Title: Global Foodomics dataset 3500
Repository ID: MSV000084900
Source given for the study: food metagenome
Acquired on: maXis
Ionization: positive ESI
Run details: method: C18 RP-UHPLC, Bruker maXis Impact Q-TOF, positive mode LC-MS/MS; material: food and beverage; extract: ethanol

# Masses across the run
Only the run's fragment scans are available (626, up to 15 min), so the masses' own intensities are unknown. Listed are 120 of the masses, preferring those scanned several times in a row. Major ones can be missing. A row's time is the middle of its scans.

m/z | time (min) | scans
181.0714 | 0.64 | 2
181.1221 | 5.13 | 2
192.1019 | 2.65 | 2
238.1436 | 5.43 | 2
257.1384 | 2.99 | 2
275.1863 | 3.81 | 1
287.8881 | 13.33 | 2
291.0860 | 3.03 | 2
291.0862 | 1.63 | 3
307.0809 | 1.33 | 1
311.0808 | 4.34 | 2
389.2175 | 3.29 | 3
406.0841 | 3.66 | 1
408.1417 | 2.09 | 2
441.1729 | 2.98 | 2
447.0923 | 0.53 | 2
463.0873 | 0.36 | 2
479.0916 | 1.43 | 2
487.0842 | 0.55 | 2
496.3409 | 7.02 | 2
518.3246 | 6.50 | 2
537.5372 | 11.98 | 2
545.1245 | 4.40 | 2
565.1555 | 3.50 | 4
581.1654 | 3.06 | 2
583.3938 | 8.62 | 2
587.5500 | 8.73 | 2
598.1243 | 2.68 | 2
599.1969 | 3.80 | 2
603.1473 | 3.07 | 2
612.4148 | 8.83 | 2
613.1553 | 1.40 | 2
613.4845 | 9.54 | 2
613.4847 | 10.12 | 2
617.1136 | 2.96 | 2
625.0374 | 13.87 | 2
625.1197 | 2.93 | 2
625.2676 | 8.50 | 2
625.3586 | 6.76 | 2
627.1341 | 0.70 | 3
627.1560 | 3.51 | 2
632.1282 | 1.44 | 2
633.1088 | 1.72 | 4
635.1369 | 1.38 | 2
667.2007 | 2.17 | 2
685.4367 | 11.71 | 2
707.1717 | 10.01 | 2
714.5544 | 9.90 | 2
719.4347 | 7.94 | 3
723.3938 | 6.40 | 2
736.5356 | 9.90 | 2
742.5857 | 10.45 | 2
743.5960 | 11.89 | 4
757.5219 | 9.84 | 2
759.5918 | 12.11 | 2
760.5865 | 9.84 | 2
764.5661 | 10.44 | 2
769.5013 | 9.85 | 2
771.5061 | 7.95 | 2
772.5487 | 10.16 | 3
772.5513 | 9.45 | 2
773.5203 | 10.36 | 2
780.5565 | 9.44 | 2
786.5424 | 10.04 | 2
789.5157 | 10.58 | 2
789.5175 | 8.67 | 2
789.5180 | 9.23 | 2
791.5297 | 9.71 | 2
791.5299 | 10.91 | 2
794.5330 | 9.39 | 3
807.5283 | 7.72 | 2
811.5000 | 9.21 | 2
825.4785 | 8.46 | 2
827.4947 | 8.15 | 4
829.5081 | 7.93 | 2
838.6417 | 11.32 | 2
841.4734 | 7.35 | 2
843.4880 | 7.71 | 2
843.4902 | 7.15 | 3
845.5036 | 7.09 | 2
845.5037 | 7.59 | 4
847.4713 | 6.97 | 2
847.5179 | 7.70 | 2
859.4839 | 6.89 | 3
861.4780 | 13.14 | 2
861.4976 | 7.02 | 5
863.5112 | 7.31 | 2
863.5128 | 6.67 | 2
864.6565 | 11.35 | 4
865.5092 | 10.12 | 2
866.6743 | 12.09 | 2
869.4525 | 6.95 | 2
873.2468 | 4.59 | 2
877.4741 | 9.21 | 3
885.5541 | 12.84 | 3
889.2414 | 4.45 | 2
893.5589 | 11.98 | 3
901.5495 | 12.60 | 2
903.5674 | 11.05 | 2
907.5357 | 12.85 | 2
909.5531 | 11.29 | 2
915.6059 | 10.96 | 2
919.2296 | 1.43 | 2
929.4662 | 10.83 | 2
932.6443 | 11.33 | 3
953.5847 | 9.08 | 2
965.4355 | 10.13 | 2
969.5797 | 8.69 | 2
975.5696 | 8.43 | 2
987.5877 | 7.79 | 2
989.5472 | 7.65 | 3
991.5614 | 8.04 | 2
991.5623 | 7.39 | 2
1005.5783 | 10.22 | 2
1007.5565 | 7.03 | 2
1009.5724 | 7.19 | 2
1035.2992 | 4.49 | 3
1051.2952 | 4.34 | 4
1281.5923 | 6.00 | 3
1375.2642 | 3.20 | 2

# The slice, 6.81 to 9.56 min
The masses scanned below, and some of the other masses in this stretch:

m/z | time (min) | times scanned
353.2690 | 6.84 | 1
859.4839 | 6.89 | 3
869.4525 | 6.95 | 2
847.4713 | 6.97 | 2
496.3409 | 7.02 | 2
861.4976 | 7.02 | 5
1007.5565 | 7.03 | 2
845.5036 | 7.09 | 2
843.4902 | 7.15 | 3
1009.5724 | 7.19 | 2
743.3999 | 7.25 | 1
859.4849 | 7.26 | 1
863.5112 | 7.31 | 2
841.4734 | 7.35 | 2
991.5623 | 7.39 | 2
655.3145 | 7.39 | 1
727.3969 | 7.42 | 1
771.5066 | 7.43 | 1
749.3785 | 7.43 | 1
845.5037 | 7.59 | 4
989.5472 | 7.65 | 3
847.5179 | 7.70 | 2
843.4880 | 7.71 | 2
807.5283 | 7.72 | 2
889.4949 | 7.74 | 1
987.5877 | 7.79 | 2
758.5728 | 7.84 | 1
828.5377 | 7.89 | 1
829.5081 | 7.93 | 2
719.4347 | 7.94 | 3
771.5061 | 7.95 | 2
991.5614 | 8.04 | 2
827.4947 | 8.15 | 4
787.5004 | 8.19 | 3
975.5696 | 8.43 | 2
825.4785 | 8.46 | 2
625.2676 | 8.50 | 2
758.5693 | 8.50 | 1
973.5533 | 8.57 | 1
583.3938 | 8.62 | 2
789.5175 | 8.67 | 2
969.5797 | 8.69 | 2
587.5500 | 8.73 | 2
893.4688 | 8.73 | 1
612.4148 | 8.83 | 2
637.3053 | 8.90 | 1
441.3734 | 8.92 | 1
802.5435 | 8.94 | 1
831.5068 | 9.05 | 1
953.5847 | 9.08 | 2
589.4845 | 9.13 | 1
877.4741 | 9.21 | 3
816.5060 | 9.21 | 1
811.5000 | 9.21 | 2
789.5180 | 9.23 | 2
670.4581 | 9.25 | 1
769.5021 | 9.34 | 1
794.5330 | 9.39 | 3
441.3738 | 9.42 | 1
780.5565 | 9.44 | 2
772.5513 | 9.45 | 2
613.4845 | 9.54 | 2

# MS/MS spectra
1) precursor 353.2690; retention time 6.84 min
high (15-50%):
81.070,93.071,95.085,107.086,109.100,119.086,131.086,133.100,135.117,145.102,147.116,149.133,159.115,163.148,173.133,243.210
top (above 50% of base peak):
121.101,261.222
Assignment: C21H37O4+; most likely C21H36O4 as [M+H]+. No structure assigned.
Peak formulas, by exact mass: 261.222: C18H29O+ loss of C3H8O3 | 243.210: C18H27+ | 173.133: C13H17+ | 163.148: C12H19+ loss of C9H18O4 | 149.133: C11H17+ | 147.116: C11H15+ | 145.102: C11H13+ | 135.117: C10H15+ | 133.100: C10H13+ | 131.086: C10H11+ | 121.101: C9H13+ | 119.086: C9H11+ | 109.100: C8H13+ | 107.086: C8H11+ | 95.085: C7H11+ | 93.071: C7H9+ | 81.070: C6H9+

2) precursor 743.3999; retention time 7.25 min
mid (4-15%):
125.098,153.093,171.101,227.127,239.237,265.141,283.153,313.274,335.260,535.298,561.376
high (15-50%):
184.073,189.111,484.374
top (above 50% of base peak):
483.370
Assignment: Tentatively the lipid PI 25:1;O2 (C34H63O15P, [M+H]+).
Peak formulas, by exact mass: 483.370: C28H51O6+ | 313.274: C19H37O3+ | 283.153: C15H23O5+ | 265.141: C15H21O4+ | 239.237: C16H31O+ | 227.127: C12H19O4+ | 189.111: C9H17O4+ | 171.101: C9H15O3+

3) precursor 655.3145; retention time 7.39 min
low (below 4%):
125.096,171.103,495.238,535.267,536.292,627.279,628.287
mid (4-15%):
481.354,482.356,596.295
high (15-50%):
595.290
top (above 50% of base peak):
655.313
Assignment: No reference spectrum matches. No formula scored well. Mass differences fit C2H4 to 627.279, C2H4O2 to 595.290.

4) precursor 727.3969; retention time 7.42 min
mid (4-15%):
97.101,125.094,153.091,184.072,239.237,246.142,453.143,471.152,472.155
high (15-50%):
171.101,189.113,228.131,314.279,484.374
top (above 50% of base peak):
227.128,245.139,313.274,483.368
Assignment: Tentatively the lipid SQDG 25:1;O2 (C34H62O14S, [M+H]+).
Peak formulas, by exact mass: 471.152: C18H31O12S+ | 453.143: C18H29O11S+ | 313.274: C19H37O3+ | 245.139: C12H21O5+ | 239.237: C16H31O+ | 227.128: C12H19O4+ | 189.113: C9H17O4+ | 171.101: C9H15O3+ | 153.091: C9H13O2+ | 97.101: C7H13+

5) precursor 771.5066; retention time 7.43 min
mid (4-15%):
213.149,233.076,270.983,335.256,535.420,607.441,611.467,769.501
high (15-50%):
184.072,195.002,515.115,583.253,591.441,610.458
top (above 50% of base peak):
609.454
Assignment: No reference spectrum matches. No formula scored well. Mass differences fit C6H10O5 to 609.454, C6H12O6 to 591.441.

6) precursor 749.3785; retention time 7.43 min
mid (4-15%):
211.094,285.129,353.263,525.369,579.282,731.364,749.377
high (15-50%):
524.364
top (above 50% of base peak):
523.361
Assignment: Appears at about the same time as scan 4, and the two masses fit one molecule, C34H62O14S, as [M+H]+ there and [M+Na]+ here. Tentatively the lipid SQDG 25:1;O2 (C34H62O14S, [M+Na]+). Another ion of the same compound would help confirm this.
Peak formulas, by exact mass: 749.377: precursor | 731.364: C34H60NaO13S+ loss of H2O | 353.263: C19H38NaO4+ | 211.094: C9H16NaO4+

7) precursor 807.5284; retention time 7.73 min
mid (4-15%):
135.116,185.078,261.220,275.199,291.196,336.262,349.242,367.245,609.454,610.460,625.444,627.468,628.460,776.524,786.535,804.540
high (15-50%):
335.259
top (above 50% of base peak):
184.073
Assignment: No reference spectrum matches. No formula scored well. Mass differences fit C6H12O6 to 627.468. Fragments with one fitting formula: 135.116 C10H15+.

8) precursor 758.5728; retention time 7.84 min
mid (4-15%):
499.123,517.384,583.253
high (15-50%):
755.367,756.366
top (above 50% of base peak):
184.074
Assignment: Lipid: PC 34:2 (C42H80NO8P, [M+H]+).

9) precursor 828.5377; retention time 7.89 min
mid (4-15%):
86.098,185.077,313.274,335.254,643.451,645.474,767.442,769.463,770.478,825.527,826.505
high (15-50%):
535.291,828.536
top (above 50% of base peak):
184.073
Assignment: Tentative composition C44H79NO11P+.
Chance of each structure for C44H78NO11P [M+H]+: CCCCCC=CCC1C(=CC2OC2CCCC(=O)OC(COC(=O)CCCCCCCCCCCCCCC)COP(=O)([O-])OCC[N+](C)(C)C)C(=O)CC1O 22% | something else 78%
Peak formulas, by exact mass: 828.536: precursor | 769.463: C41H70O11P+ loss of C3H9N | 313.274: C19H37O3+ | 184.073: C5H15NO4P+

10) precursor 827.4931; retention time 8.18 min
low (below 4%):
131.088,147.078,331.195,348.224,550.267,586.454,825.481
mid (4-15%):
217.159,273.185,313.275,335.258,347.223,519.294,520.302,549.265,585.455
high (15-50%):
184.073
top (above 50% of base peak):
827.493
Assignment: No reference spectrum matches. No formula scored well.

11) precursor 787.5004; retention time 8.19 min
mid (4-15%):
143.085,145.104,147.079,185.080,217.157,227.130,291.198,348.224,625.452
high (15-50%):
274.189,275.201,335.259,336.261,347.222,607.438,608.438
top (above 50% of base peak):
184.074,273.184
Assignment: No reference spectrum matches. No formula scored well. Mass differences fit C6H12O6 to 607.438. Fragments with one fitting formula: 143.085 C11H11+.

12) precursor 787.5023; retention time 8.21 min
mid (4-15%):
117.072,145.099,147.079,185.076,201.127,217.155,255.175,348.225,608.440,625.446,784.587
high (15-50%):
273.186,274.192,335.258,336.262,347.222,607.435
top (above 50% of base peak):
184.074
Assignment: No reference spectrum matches. No formula scored well. Mass differences fit C6H10O5 to 625.446, C6H12O6 to 607.435.

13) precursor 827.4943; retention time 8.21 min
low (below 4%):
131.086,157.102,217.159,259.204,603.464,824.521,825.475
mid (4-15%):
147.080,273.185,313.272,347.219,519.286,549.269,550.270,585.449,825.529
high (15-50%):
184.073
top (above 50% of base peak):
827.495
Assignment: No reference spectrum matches. No formula scored well. Fragments with one fitting formula: 157.102 C12H13+, 131.086 C10H11+.

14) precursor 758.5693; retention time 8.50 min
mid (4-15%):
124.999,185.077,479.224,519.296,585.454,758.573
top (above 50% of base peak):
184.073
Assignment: PC 34:2, C42H80NO8P, [M+H]+; phosphatidylcholine by its class-specific fragments.
Peak formulas, by exact mass: 758.573: precursor | 519.296: C25H46NO8P+• | 184.073: C5H15NO4P+ | 124.999: C2H6O4P+

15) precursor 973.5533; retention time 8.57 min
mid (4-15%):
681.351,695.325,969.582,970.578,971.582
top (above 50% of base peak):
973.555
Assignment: Tentative composition C51H82NaO16+. A better scan would help confirm this.

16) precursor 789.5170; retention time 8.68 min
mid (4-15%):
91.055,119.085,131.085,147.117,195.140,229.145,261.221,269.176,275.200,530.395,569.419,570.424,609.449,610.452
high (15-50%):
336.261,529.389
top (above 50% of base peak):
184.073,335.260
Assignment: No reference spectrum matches. No formula scored well. Fragments with one fitting formula: 147.117 C11H15+, 131.085 C10H11+, 119.085 C9H11+, 91.055 C7H7+.

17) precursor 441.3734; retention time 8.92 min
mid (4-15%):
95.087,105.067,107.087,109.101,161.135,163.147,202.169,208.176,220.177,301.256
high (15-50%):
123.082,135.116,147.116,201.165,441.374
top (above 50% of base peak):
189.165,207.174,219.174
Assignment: C30H49O2+; most likely C30H48O2 as [M+H]+. No structure assigned. A better scan would help confirm this.
Peak formulas, by exact mass: 441.374: precursor | 219.174: C15H23O+ | 207.174: C14H23O+ | 189.165: C14H21+ | 147.116: C11H15+ | 135.116: C10H15+ | 109.101: C8H13+

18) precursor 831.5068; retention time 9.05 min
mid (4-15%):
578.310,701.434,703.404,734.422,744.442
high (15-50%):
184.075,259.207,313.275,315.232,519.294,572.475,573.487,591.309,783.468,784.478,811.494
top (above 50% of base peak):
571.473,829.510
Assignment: Tentative composition C43H76O13P+. A better scan would help confirm this.
Peak formulas, by exact mass: 701.434: C37H66O10P+ loss of C6H10O3 | 591.309: C25H52O13P+ | 578.310: C31H46O10+• | 573.487: C37H65O4+ | 571.473: C37H63O4+ | 315.232: C21H31O2+ | 313.275: C19H37O3+ | 259.207: C18H27O+

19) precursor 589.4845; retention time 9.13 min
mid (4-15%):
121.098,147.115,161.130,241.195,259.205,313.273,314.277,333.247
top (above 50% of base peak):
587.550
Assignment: Tentative composition C37H65O5+. Much of the strong signal is not assigned to this ion.

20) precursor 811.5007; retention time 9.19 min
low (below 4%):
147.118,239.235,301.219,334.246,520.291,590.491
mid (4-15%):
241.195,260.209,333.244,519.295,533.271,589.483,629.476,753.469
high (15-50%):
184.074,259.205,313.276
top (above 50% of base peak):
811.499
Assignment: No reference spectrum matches. No formula scored well.

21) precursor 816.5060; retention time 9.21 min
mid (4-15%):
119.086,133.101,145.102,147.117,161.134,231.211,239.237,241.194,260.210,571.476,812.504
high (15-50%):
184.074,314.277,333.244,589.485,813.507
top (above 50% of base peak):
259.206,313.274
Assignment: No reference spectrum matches. No formula scored well. Fragments with one fitting formula: 147.117 C11H15+, 145.102 C11H13+, 133.101 C10H13+, 119.086 C9H11+.

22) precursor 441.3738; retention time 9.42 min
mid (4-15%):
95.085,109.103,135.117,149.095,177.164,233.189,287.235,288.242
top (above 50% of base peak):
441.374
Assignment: C30H49O2+; most likely C30H48O2 as [M+H]+. No structure assigned. Likely class: Prenol lipids.
Chance of each structure for C30H48O2 [M+H]+: 11-oxo-beta-amyrin, CC1(C)CCC2(C)CCC3(C)C(=CC(=O)C4C5(C)CCC(O)C(C)(C)C5CCC43C)C2C1 41% | 11-oxo-alpha-amyrin, CC1CCC2(C)CCC3(C)C(=CC(=O)C4C5(C)CCC(O)C(C)(C)C5CCC43C)C2C1C 12% | something else 47%
Peak formulas, by exact mass: 441.374: precursor | 287.235: C20H31O+ loss of C10H18O | 233.189: C16H25O+ | 177.164: C13H21+ | 149.095: C10H13O+ | 135.117: C10H15+ | 95.085: C7H11+

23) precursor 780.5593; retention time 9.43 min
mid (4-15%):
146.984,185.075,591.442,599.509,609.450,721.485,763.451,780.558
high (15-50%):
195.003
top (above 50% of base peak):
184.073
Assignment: C44H79NO8P+; most likely C44H78NO8P as [M+H]+. No structure assigned. A better scan would help confirm this.
Peak formulas, by exact mass: 780.558: precursor | 609.450: C32H66O8P+ loss of C12H13N | 184.073: C5H15NO4P+ | 146.984: C4H4O4P+

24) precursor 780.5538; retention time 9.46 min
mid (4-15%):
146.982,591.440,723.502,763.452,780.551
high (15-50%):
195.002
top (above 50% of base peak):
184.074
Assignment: C44H79NO8P+; most likely C44H78NO8P as [M+H]+. No structure assigned. Likely class: Glycerophospholipids.
Peak formulas, by exact mass: 780.551: precursor | 184.074: C5H15NO4P+

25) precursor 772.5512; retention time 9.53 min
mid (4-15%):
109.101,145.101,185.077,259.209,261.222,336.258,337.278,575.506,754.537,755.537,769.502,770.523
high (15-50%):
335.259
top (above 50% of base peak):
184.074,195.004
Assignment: C42H79NO9P+; most likely C42H78NO9P as [M+H]+. No structure assigned. Likely class: Glycerophospholipids.
Peak formulas, by exact mass: 754.537: C42H77NO8P+ loss of H2O | 335.259: C21H35O3+ | 261.222: C18H29O+ | 195.004: C5H8O6P+ | 184.074: C5H15NO4P+ | 145.101: C11H13+ | 109.101: C8H13+

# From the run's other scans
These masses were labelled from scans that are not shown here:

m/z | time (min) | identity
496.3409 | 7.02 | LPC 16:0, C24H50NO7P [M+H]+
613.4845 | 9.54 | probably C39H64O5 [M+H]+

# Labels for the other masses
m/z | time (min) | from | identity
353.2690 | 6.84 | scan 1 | probably C21H36O4 [M+H]+
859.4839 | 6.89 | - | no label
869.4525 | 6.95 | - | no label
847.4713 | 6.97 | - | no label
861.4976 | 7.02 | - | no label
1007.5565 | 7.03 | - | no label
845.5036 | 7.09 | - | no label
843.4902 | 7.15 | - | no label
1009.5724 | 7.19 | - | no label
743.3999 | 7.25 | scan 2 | tentatively PI 25:1;O2, C34H63O15P [M+H]+
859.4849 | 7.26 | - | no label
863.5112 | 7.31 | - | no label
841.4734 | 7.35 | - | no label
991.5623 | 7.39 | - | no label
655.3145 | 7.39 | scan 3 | no label
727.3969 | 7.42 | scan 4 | tentatively SQDG 25:1;O2, C34H62O14S [M+H]+
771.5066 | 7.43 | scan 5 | no label
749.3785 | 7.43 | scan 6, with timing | probably [M+Na]+ of the molecule that gives 727.3969 (tentatively SQDG 25:1;O2)
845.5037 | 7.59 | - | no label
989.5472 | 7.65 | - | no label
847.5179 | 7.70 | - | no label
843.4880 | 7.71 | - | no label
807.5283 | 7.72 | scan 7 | no label
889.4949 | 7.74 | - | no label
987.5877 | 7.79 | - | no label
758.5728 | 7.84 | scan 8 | PC 34:2, C42H80NO8P [M+H]+
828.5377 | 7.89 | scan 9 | tentatively C44H79NO11P+
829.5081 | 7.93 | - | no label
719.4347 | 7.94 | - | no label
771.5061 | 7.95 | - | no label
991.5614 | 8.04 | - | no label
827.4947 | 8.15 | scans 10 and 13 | no label
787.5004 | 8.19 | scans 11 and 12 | no label
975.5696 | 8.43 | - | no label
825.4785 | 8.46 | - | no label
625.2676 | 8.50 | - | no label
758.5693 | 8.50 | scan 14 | PC 34:2, C42H80NO8P [M+H]+
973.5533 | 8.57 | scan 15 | tentatively C51H82NaO16+
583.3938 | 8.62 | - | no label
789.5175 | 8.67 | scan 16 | no label
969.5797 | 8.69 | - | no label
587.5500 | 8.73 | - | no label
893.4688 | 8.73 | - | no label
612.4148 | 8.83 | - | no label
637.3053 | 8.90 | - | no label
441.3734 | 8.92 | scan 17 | probably C30H48O2 [M+H]+
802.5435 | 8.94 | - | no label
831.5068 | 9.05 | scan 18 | tentatively C43H76O13P+
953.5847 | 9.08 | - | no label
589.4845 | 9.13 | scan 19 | tentatively C37H65O5+ (the spectrum may be mixed)
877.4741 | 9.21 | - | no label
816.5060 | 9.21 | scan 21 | no label
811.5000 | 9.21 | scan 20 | no label
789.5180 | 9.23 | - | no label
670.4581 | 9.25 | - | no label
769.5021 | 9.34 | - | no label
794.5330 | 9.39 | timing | probably [M+Na]+ of the molecule that gives 772.5513 (C42H78NO9P)
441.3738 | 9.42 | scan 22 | probably C30H48O2 [M+H]+
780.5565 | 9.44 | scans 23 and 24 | probably C44H78NO8P [M+H]+
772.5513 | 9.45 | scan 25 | probably C42H78NO9P [M+H]+

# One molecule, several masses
- At 7.42 min, 2 masses probably come from one molecule, tentatively SQDG 25:1;O2 (C34H62O14S): 727.3969 [M+H]+ and 749.3785 [M+Na]+.
- At 9.45 min, 2 masses probably come from one molecule, C42H78NO9P: 772.5513 [M+H]+ and 794.5330 [M+Na]+.